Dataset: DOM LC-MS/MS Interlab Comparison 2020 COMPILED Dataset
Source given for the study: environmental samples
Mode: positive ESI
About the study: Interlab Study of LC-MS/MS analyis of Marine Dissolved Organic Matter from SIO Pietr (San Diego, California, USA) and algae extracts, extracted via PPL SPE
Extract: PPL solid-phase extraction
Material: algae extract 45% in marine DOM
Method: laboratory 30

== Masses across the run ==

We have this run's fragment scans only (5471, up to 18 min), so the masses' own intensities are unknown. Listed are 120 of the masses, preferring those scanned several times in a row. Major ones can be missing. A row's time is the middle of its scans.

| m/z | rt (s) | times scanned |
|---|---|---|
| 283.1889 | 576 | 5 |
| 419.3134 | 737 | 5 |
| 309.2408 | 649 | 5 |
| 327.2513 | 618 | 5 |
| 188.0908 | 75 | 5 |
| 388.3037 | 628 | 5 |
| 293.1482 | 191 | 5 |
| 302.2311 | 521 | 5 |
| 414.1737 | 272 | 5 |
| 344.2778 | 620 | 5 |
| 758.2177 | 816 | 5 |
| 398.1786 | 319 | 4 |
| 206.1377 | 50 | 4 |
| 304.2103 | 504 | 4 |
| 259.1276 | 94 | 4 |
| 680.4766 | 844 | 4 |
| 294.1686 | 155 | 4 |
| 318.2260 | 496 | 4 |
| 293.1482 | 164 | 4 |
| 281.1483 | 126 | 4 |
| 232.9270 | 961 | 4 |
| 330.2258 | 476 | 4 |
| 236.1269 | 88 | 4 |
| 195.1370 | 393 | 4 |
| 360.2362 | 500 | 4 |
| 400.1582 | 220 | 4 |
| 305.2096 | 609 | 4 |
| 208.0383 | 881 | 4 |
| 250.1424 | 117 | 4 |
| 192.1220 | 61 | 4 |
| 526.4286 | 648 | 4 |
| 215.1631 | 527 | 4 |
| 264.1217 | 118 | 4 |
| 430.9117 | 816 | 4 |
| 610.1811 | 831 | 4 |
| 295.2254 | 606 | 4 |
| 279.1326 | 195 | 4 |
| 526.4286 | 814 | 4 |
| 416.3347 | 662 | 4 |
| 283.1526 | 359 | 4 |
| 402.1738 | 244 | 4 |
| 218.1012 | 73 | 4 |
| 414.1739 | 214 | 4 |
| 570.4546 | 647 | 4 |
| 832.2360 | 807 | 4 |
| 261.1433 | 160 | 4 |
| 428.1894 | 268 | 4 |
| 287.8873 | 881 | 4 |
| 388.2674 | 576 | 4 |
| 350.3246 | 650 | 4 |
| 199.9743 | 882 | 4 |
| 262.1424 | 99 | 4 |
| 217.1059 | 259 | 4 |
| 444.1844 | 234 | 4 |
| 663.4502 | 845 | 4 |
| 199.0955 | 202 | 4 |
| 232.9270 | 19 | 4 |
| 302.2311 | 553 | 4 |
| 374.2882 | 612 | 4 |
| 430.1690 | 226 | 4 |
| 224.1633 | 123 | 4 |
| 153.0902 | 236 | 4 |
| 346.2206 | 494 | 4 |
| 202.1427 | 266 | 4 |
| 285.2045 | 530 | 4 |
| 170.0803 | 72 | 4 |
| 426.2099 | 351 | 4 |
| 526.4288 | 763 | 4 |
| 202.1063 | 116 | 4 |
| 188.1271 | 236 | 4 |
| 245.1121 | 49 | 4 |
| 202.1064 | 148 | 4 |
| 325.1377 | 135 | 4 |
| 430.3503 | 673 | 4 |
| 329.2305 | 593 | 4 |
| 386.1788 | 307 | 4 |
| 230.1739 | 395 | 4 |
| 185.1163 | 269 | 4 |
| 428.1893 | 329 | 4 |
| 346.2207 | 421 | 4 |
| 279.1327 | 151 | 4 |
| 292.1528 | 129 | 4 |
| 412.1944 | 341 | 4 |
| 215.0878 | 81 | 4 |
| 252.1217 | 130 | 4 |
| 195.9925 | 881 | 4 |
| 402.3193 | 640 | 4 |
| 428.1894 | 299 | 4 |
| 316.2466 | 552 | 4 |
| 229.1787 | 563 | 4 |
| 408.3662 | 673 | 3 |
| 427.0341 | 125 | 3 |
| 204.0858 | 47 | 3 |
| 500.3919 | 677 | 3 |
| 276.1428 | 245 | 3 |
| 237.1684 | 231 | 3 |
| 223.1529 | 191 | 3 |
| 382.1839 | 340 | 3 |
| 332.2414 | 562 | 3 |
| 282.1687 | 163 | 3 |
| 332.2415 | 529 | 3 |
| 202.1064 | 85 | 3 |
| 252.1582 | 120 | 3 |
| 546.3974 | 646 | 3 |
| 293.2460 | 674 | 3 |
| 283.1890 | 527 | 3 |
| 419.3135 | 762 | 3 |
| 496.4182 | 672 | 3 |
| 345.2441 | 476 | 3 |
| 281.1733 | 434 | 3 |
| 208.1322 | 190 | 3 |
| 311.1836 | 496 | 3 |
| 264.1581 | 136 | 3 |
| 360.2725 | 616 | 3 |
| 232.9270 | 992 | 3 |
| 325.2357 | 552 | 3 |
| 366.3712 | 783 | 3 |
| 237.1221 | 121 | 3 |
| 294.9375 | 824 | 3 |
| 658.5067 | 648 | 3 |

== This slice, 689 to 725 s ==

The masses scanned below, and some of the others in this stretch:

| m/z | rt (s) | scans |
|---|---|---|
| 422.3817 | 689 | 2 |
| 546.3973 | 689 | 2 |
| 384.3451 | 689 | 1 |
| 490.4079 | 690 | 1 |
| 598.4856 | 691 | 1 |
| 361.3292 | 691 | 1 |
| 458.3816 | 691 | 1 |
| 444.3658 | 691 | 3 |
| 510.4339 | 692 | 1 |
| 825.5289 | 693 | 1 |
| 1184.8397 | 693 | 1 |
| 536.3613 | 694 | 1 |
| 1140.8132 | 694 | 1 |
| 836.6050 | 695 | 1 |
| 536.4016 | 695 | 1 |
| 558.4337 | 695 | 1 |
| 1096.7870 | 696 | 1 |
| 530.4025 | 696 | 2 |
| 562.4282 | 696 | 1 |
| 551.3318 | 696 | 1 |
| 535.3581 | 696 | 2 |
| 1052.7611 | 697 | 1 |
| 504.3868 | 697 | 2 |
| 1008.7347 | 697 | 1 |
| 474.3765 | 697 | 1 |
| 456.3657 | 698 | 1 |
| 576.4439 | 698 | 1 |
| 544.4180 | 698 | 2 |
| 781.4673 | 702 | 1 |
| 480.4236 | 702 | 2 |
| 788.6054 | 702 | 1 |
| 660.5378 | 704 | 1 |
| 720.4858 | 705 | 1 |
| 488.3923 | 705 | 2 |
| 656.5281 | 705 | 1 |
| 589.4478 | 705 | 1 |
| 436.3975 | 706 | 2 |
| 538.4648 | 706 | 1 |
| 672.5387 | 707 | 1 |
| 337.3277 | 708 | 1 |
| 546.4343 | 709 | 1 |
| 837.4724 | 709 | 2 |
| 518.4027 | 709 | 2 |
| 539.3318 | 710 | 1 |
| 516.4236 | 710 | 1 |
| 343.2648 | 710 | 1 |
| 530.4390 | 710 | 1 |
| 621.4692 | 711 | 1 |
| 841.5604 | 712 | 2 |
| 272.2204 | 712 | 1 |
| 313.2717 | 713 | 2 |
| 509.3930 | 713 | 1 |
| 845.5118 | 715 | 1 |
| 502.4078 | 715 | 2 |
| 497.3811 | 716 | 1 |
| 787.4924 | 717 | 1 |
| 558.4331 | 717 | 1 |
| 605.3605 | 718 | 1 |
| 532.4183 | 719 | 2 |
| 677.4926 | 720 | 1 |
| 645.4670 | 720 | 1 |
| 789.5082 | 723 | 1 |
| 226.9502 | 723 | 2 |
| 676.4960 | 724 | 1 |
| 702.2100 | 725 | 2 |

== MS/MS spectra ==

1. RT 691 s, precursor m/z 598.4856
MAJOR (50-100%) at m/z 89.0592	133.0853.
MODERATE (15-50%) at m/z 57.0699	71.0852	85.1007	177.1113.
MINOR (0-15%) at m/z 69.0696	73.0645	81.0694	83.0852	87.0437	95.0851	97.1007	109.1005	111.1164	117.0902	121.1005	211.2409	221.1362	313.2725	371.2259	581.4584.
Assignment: Tentatively CCCCCCCCCCCCCCCOCCOCCOCCOCCOCCOCCOCCOCCO or a related isomer (C31H64O9, [M+NH4]+). Estimated probability 0.62. Likely class: Organooxygen compounds.
Peaks: 57.0699 C4H9+; 69.0696 C5H9+; 71.0852 C5H11+; 73.0645 C4H9O+; 81.0694 C6H9+; 83.0852 C6H11+; 85.1007 C6H13+; 87.0437 C4H7O2+; 95.0851 C7H11+; 97.1007 C7H13+; 109.1005 C8H13+; 111.1164 C8H15+; 117.0902 C6H13O2+; 121.1005 C9H13+; 211.2409 C15H31+; 371.2259 C16H35O9+; 581.4584 C31H65O9+ (NH3 lost)

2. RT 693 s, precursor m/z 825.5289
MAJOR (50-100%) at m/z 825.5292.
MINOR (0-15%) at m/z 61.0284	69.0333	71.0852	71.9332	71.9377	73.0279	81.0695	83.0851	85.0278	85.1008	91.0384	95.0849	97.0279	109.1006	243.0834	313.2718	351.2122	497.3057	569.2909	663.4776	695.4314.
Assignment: Low-mass fragments fit 109.1006 C8H13+, 97.0279 C5H5O2+, 95.0849 C7H11+, 91.0384 C3H7O3+, 85.1008 C6H13+, 85.0278 C4H5O2+, 83.0851 C6H11+, 73.0279 C3H5O2+, 71.0852 C5H11+, 69.0333 C4H5O+, 61.0284 C2H5O2+.

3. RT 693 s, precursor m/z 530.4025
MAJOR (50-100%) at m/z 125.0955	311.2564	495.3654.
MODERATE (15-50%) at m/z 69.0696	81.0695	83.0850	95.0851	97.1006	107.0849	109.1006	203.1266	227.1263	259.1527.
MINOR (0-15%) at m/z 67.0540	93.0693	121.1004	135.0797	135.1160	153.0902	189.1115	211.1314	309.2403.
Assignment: Ion C29H56NO7+, likely [M+NH4]+ of C29H52O7; structure open. Estimated probability 0.99.
Peaks: 67.0540 C5H7+; 69.0696 C5H9+; 81.0695 C6H9+; 83.0850 C6H11+; 93.0693 C7H9+; 95.0851 C7H11+; 97.1006 C7H13+; 107.0849 C8H11+; 109.1006 C8H13+; 121.1004 C9H13+; 125.0955 C8H13O+; 135.0797 C9H11O+; 135.1160 C10H15+; 153.0902 C9H13O2+; 189.1115 C9H17O4+; 203.1266 C10H19O4+; 211.1314 C12H19O3+; 227.1263 C12H19O4+; 259.1527 C13H23O5+; 309.2403 C19H33O3+; 311.2564 C19H35O3+; 495.3654 C29H51O6+ (H2O + NH3 lost)

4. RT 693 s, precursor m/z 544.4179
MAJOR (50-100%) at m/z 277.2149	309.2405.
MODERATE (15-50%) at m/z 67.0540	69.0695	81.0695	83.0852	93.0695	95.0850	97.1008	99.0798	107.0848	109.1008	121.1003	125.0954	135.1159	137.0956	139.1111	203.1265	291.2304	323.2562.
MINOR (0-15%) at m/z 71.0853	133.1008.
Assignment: Tentative composition C30H58NO7+. Estimated probability 0.72.
Peaks: 67.0540 C5H7+; 69.0695 C5H9+; 71.0853 C5H11+; 81.0695 C6H9+; 83.0852 C6H11+; 93.0695 C7H9+; 95.0850 C7H11+; 97.1008 C7H13+; 99.0798 C6H11O+; 107.0848 C8H11+; 109.1008 C8H13+; 121.1003 C9H13+; 125.0954 C8H13O+; 133.1008 C10H13+; 135.1159 C10H15+; 137.0956 C9H13O+; 139.1111 C9H15O+; 203.1265 C10H19O4+; 277.2149 C18H29O2+; 291.2304 C19H31O2+; 309.2405 C19H33O3+; 323.2562 C20H35O3+

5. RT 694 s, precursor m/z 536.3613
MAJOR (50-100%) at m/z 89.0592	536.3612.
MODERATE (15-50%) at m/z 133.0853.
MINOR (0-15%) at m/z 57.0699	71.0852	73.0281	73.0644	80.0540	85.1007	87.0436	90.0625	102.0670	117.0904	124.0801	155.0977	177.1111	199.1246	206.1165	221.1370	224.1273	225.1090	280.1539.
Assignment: Tentative composition C29H52NaO7+. What was isolated is the M+1 isotope of that ion. Estimated probability 0.74.

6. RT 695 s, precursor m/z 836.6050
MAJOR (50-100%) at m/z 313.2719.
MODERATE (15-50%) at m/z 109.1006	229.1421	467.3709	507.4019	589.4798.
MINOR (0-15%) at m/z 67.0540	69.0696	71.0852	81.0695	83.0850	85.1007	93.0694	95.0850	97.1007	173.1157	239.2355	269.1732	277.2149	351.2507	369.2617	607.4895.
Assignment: Ion C44H86NO13+, likely [M+NH4]+ of C44H82O13; structure open. Estimated probability 0.88.
Peaks: 67.0540 C5H7+; 69.0696 C5H9+; 71.0852 C5H11+; 81.0695 C6H9+; 83.0850 C6H11+; 85.1007 C6H13+; 93.0694 C7H9+; 95.0850 C7H11+; 97.1007 C7H13+; 109.1006 C8H13+; 173.1157 C9H17O3+; 229.1421 C12H21O4+; 239.2355 C16H31O+; 269.1732 C15H25O4+; 277.2149 C18H29O2+; 313.2719 C19H37O3+; 351.2507 C21H35O4+; 369.2617 C21H37O5+; 467.3709 C28H51O5+

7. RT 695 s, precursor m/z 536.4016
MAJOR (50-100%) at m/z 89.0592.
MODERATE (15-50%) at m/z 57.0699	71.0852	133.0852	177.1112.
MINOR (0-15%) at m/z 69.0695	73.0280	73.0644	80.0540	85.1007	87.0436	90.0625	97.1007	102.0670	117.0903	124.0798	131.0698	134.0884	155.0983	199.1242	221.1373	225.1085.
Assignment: Low-mass fragments fit 133.0852 C6H13O3+, 117.0903 C6H13O2+, 89.0592 C4H9O2+, 87.0436 C4H7O2+, 85.1007 C6H13+, 73.0644 C4H9O+, 73.0280 C3H5O2+, 71.0852 C5H11+, 57.0699 C4H9+.

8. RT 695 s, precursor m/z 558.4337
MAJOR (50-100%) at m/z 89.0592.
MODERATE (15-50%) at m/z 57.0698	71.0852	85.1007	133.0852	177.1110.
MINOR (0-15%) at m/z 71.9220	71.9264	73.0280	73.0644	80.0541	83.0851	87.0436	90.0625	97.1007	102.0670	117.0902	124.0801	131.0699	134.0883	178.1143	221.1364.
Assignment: Ion formula C31H60NO7+; adduct and structure open. This ion alone may not settle the call. Estimated probability 0.95.
Peaks: 57.0698 C4H9+; 71.0852 C5H11+; 73.0280 C3H5O2+; 73.0644 C4H9O+; 85.1007 C6H13+; 87.0436 C4H7O2+; 117.0902 C6H13O2+

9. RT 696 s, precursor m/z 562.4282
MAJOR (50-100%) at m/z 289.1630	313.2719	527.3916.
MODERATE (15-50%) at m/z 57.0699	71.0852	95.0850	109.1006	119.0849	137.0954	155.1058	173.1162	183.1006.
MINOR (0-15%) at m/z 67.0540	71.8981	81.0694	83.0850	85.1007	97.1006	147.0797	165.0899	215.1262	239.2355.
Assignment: Ion C30H60NO8+, likely [M+NH4]+ of C30H56O8; structure open. Estimated probability 1.00.
Peaks: 57.0699 C4H9+; 67.0540 C5H7+; 71.0852 C5H11+; 81.0694 C6H9+; 83.0850 C6H11+; 85.1007 C6H13+; 95.0850 C7H11+; 97.1006 C7H13+; 109.1006 C8H13+; 119.0849 C9H11+; 137.0954 C9H13O+; 147.0797 C10H11O+; 155.1058 C9H15O2+; 165.0899 C10H13O2+; 173.1162 C9H17O3+; 183.1006 C10H15O3+; 215.1262 C11H19O4+; 239.2355 C16H31O+; 289.1630 C14H25O6+; 313.2719 C19H37O3+; 527.3916 C30H55O7+ (H2O + NH3 lost)

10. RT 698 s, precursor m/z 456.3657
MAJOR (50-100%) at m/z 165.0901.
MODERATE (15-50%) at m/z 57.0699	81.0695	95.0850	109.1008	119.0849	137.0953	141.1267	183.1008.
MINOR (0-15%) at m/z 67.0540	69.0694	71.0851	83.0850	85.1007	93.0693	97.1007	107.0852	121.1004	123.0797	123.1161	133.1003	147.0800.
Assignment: Tentative composition C26H50NO5+. Estimated probability 0.54.
Peaks: 57.0699 C4H9+; 67.0540 C5H7+; 69.0694 C5H9+; 71.0851 C5H11+; 81.0695 C6H9+; 83.0850 C6H11+; 85.1007 C6H13+; 93.0693 C7H9+; 95.0850 C7H11+; 97.1007 C7H13+; 107.0852 C8H11+; 109.1008 C8H13+; 119.0849 C9H11+; 121.1004 C9H13+; 123.0797 C8H11O+; 123.1161 C9H15+; 133.1003 C10H13+; 137.0953 C9H13O+; 141.1267 C9H17O+; 147.0800 C10H11O+; 165.0901 C10H13O2+; 183.1008 C10H15O3+

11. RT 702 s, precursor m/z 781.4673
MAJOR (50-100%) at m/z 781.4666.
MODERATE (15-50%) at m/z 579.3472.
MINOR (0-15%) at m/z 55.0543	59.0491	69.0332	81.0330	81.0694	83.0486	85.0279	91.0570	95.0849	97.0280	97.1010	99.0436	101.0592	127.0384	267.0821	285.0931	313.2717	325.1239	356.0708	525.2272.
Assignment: Low-mass fragments fit 127.0384 C6H7O3+, 101.0592 C5H9O2+, 97.0280 C5H5O2+, 83.0486 C5H7O+, 55.0543 C4H7+.

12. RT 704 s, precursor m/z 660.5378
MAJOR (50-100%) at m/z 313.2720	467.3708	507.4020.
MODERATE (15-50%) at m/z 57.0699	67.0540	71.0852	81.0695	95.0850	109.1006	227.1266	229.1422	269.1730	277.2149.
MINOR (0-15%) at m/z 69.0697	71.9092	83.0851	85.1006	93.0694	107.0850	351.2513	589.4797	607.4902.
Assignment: Tentative composition C37H74NO8+.
Peaks: 57.0699 C4H9+; 67.0540 C5H7+; 69.0697 C5H9+; 71.0852 C5H11+; 81.0695 C6H9+; 83.0851 C6H11+; 85.1006 C6H13+; 93.0694 C7H9+; 95.0850 C7H11+; 107.0850 C8H11+; 109.1006 C8H13+; 227.1266 C12H19O4+; 229.1422 C12H21O4+; 269.1730 C15H25O4+; 277.2149 C18H29O2+; 313.2720 C19H37O3+; 351.2513 C21H35O4+; 589.4797 C37H65O5+; 607.4902 C37H67O6+ (2 H2O + NH3 lost)

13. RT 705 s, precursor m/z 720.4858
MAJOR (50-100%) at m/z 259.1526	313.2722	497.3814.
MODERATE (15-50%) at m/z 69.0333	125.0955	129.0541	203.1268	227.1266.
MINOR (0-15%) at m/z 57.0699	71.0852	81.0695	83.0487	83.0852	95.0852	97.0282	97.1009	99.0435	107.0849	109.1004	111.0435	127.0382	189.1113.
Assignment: Tentative formulas, best first: C37H70NO12+ 0.77. The first would be C37H66O12 as [M+NH4]+. If C37H70NO12+: fragments: 497.3814 C29H53O6+, 313.2722 C19H37O3+, 259.1526 C13H23O5+, 227.1266 C12H19O4+, 203.1268 C10H19O4+, 189.1113 C9H17O4+, 129.0541 C6H9O3+, 127.0382 C6H7O3+, 125.0955 C8H13O+, 111.0435 C6H7O2+, 109.1004 C8H13+, 107.0849 C8H11+, 99.0435 C5H7O2+, 97.1009 C7H13+, 97.0282 C5H5O2+, 95.0852 C7H11+, 83.0852 C6H11+, 83.0487 C5H7O+, 81.0695 C6H9+, 71.0852 C5H11+, 69.0333 C4H5O+, 57.0699 C4H9+.

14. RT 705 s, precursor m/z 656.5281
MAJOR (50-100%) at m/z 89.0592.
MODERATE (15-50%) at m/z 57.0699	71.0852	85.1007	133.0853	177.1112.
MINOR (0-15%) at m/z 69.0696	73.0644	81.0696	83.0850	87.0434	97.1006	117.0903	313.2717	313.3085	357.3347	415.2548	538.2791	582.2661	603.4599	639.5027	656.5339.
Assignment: Tentatively CCCCCCCCCCCCCCCCOCCOCCOCCOCCOCCOCCOCCOCCOCCO or a related isomer (C34H70O10, [M+NH4]+). Estimated probability 0.69.
Peaks: 57.0699 C4H9+; 69.0696 C5H9+; 71.0852 C5H11+; 73.0644 C4H9O+; 83.0850 C6H11+; 85.1007 C6H13+; 87.0434 C4H7O2+; 97.1006 C7H13+; 117.0903 C6H13O2+; 313.2717 C19H37O3+; 313.3085 C20H41O2+; 357.3347 C22H45O3+; 639.5027 C34H71O10+ (NH3 lost); 656.5339 precursor

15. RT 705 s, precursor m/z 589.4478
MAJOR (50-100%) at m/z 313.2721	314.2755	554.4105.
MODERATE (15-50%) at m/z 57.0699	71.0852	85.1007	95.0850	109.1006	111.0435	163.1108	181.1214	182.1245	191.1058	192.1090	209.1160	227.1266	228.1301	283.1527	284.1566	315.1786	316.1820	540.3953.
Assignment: Ion formula C32H62NO8+; adduct and structure open. What was isolated is the M+1 isotope of that ion. Estimated probability 0.92.

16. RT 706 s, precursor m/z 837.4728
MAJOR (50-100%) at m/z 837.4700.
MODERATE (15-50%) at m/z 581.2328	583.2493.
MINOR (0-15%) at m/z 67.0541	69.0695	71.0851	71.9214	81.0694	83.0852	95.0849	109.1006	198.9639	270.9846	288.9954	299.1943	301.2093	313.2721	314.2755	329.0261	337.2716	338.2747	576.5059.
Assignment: Low-mass fragments fit 95.0849 C7H11+, 83.0852 C6H11+, 81.0694 C6H9+.

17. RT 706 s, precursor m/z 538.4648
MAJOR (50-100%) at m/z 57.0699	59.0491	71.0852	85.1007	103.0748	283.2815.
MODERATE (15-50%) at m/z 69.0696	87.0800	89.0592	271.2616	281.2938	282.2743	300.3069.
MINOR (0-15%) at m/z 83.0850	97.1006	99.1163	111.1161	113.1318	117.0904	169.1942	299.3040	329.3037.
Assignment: Tentatively CCCCCCCCCCCCCOCC(C)OCC(C)OCC(C)OCC(C)OCCOCCO or a related isomer (C29H60O7, [M+NH4]+). Estimated probability 0.50.
Peaks: 57.0699 C4H9+; 59.0491 C3H7O+; 69.0696 C5H9+; 71.0852 C5H11+; 83.0850 C6H11+; 85.1007 C6H13+; 87.0800 C5H11O+; 97.1006 C7H13+; 99.1163 C7H15+; 103.0748 C5H11O2+; 111.1161 C8H15+; 113.1318 C8H17+; 117.0904 C6H13O2+; 169.1942 C12H25+; 271.2616 C17H35O2+

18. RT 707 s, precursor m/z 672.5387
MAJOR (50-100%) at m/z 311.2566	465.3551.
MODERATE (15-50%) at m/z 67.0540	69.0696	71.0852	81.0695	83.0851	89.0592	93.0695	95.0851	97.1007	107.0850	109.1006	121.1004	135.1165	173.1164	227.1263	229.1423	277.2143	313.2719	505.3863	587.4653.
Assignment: Tentative formulas, best first: C38H74NO8+ 0.37. Low-mass fragments fit 173.1164 C9H17O3+, 135.1165 C10H15+, 121.1004 C9H13+, 109.1006 C8H13+, 107.0850 C8H11+, 97.1007 C7H13+, 95.0851 C7H11+, 93.0695 C7H9+, 89.0592 C4H9O2+, 83.0851 C6H11+, 81.0695 C6H9+, 71.0852 C5H11+, 69.0696 C5H9+, 67.0540 C5H7+.

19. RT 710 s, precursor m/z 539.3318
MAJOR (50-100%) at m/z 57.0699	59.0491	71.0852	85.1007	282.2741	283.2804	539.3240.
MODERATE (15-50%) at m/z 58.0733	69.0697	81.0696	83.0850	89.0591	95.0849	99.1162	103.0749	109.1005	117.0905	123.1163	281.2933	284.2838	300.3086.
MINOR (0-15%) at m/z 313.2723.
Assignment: Low-mass fragments fit 123.1163 C9H15+, 117.0905 C6H13O2+, 109.1005 C8H13+, 103.0749 C5H11O2+, 99.1162 C7H15+, 95.0849 C7H11+, 89.0591 C4H9O2+, 85.1007 C6H13+, 83.0850 C6H11+, 81.0696 C6H9+, 71.0852 C5H11+, 69.0697 C5H9+, 59.0491 C3H7O+, 57.0699 C4H9+.

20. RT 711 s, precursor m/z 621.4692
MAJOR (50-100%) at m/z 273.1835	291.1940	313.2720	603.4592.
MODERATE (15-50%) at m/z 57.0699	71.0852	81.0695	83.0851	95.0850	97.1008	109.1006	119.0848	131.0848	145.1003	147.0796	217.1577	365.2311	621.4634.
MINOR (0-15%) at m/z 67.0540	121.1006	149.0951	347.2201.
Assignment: Tentatively CCCCCCCCCCCCCCCC(=O)OCC(CO)OC(=O)CC=CCC1C(O)CC(O)C1C=CC(O)CCCCC or a related isomer (C37H66O8, [M+H-H2O]+). Estimated probability 0.50.
Peaks: 57.0699 C4H9+; 67.0540 C5H7+; 71.0852 C5H11+; 81.0695 C6H9+; 83.0851 C6H11+; 95.0850 C7H11+; 97.1008 C7H13+; 109.1006 C8H13+; 119.0848 C9H11+; 121.1006 C9H13+; 131.0848 C10H11+; 145.1003 C11H13+; 147.0796 C10H11O+; 149.0951 C10H13O+; 217.1577 C15H21O+; 273.1835 C18H25O2+; 291.1940 C18H27O3+; 313.2720 C19H37O3+; 347.2201 C21H31O4+; 365.2311 C21H33O5+; 603.4592 C37H63O6+ (H2O lost); 621.4634 precursor

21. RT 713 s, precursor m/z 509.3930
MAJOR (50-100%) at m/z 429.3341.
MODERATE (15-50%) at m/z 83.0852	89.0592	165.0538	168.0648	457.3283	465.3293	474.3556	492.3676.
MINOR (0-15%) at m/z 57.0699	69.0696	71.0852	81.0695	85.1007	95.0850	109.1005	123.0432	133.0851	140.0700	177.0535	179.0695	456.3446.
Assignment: Ion C29H53N2O5+, likely [M+NH4]+ of C29H49NO5; structure open. Estimated probability 0.82.
Peaks: 57.0699 C4H9+; 69.0696 C5H9+; 71.0852 C5H11+; 81.0695 C6H9+; 83.0852 C6H11+; 85.1007 C6H13+; 95.0850 C7H11+; 109.1005 C8H13+; 123.0432 C7H7O2+; 140.0700 C7H10NO2+; 165.0538 C9H9O3+; 168.0648 C8H10NO3+; 177.0535 C10H9O3+; 179.0695 C10H11O3+; 429.3341 C28H45O3+; 456.3446 C29H46NO3+ (2 H2O + NH3 lost); 465.3293 C26H45N2O5+ (C3H8 lost); 474.3556 C29H48NO4+ (H2O + NH3 lost)

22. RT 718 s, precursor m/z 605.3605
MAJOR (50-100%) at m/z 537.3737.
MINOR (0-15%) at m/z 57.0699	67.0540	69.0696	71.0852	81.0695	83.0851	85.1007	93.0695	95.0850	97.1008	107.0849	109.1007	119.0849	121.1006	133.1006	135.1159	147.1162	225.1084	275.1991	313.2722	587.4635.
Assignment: Low-mass fragments fit 95.0850 C7H11+, 81.0695 C6H9+, 71.0852 C5H11+.

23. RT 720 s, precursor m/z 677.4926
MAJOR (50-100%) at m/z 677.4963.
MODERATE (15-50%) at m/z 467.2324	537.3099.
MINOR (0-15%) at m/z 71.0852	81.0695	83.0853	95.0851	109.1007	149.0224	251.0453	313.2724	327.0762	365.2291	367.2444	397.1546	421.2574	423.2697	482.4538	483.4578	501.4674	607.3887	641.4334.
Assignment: Low-mass fragments fit 109.1007 C8H13+, 95.0851 C7H11+, 83.0853 C6H11+, 81.0695 C6H9+, 71.0852 C5H11+.

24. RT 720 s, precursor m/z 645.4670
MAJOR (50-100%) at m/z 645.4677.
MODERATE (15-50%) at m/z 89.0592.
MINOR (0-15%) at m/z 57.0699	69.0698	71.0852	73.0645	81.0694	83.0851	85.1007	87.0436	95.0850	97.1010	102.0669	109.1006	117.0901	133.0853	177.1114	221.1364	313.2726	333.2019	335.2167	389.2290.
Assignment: Ion C37H66NaO7+, likely [M+Na]+ of C37H66O7; structure open. Estimated probability 0.72.
Peaks: 57.0699 C4H9+; 69.0698 C5H9+; 71.0852 C5H11+; 73.0645 C4H9O+; 81.0694 C6H9+; 83.0851 C6H11+; 85.1007 C6H13+; 87.0436 C4H7O2+; 95.0850 C7H11+; 97.1010 C7H13+; 109.1006 C8H13+; 117.0901 C6H13O2+; 313.2726 C19H37O3+; 333.2019 C18H30NaO4+; 335.2167 C18H32NaO4+; 645.4677 precursor

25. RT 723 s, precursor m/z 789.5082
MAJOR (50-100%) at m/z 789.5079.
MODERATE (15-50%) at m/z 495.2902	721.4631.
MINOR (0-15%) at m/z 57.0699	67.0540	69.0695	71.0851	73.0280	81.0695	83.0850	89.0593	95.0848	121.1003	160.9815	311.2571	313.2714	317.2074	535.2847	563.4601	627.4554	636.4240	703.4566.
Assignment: Low-mass fragments fit 121.1003 C9H13+, 95.0848 C7H11+, 89.0593 C4H9O2+, 83.0850 C6H11+, 81.0695 C6H9+, 73.0280 C3H5O2+, 71.0851 C5H11+, 69.0695 C5H9+, 67.0540 C5H7+, 57.0699 C4H9+.

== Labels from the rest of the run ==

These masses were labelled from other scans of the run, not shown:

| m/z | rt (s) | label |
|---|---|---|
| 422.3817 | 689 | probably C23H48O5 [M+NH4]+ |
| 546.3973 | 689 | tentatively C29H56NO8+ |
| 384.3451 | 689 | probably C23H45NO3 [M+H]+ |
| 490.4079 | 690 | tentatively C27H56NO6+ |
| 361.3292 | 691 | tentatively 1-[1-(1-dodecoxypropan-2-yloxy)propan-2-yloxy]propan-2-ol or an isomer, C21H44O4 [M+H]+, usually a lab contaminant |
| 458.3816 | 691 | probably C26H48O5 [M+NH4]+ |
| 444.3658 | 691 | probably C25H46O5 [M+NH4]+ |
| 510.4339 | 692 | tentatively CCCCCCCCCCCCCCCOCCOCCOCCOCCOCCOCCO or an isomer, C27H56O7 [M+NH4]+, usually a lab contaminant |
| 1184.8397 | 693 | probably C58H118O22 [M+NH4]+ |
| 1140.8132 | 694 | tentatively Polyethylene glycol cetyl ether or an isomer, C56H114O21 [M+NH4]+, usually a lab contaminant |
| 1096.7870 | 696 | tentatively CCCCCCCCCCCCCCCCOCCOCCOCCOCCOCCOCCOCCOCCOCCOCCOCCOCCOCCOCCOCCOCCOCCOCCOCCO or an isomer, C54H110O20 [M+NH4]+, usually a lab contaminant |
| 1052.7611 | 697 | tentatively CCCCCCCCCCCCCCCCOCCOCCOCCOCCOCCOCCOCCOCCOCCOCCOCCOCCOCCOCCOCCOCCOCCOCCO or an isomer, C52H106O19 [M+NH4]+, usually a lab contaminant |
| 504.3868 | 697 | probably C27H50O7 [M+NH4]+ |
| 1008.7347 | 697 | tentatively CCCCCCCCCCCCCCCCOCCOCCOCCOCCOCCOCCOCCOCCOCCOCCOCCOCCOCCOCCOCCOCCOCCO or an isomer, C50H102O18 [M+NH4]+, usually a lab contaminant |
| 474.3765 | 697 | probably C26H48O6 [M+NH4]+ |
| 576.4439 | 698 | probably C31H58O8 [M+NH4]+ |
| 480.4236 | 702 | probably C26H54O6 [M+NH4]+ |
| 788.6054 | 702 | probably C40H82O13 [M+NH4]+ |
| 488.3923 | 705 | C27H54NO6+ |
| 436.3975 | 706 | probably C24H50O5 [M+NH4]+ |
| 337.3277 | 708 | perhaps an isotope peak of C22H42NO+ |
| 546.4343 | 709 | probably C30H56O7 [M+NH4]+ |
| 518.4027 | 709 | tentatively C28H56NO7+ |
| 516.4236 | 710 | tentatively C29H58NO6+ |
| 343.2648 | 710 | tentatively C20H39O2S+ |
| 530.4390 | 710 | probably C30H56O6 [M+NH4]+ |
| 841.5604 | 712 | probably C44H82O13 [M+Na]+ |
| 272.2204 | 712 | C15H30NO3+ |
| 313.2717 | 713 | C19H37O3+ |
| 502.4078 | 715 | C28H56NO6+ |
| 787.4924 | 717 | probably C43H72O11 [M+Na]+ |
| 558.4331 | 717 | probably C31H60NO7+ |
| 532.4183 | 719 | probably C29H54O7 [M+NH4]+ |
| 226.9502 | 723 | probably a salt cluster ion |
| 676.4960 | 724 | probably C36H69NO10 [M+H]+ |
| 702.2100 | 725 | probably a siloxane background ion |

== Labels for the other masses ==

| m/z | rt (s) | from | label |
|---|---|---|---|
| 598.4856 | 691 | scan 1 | tentatively CCCCCCCCCCCCCCCOCCOCCOCCOCCOCCOCCOCCOCCO or an isomer, C31H64O9 [M+NH4]+, usually a lab contaminant |
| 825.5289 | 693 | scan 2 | no label |
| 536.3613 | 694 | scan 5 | perhaps an isotope peak of C29H52NaO7+ |
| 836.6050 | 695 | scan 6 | probably C44H82O13 [M+NH4]+ |
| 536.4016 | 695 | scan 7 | no label |
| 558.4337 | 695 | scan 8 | probably C31H60NO7+ |
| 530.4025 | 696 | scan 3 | probably C29H52O7 [M+NH4]+ |
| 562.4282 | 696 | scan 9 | probably C30H56O8 [M+NH4]+ |
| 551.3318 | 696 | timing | probably [M+K]+ of the molecule that gives 530.4025 (C29H52O7) |
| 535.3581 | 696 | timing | probably [M+Na]+ of the molecule that gives 530.4025 (C29H52O7) |
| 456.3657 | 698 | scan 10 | tentatively C26H50NO5+ |
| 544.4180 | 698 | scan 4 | tentatively C30H58NO7+ |
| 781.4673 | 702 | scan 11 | no label |
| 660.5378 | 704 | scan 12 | tentatively C37H74NO8+ |
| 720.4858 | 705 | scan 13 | no label |
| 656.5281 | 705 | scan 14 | tentatively CCCCCCCCCCCCCCCCOCCOCCOCCOCCOCCOCCOCCOCCOCCO or an isomer, C34H70O10 [M+NH4]+, usually a lab contaminant |
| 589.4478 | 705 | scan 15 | perhaps an isotope peak of C32H62NO8+ |
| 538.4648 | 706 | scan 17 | tentatively CCCCCCCCCCCCCOCC(C)OCC(C)OCC(C)OCC(C)OCCOCCO or an isomer, C29H60O7 [M+NH4]+, usually a lab contaminant |
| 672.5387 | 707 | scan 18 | no label |
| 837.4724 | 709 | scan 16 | no label |
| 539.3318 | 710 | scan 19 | no label |
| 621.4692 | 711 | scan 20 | tentatively CCCCCCCCCCCCCCCC(=O)OCC(CO)OC(=O)CC=CCC1C(O)CC(O)C1C=CC(O)CCCCC or an isomer, C37H66O8 [M+H-H2O]+ |
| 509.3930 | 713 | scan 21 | probably C29H49NO5 [M+NH4]+ |
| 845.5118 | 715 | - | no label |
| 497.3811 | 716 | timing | probably [M+H-H2O]+ of the molecule that gives 532.4183 (C29H54O7) |
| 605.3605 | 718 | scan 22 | no label |
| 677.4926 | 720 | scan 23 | no label |
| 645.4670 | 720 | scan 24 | probably C37H66O7 [M+Na]+ |
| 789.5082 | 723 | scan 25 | no label |

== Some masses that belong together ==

- At 696 s, 3 masses probably come from one molecule, C29H52O7: 530.4025 [M+NH4]+, 535.3581 [M+Na]+ and 551.3318 [M+K]+.
- At 719 s, 2 masses probably come from one molecule, C29H54O7: 532.4183 [M+NH4]+ and 497.3811 [M+H-H2O]+.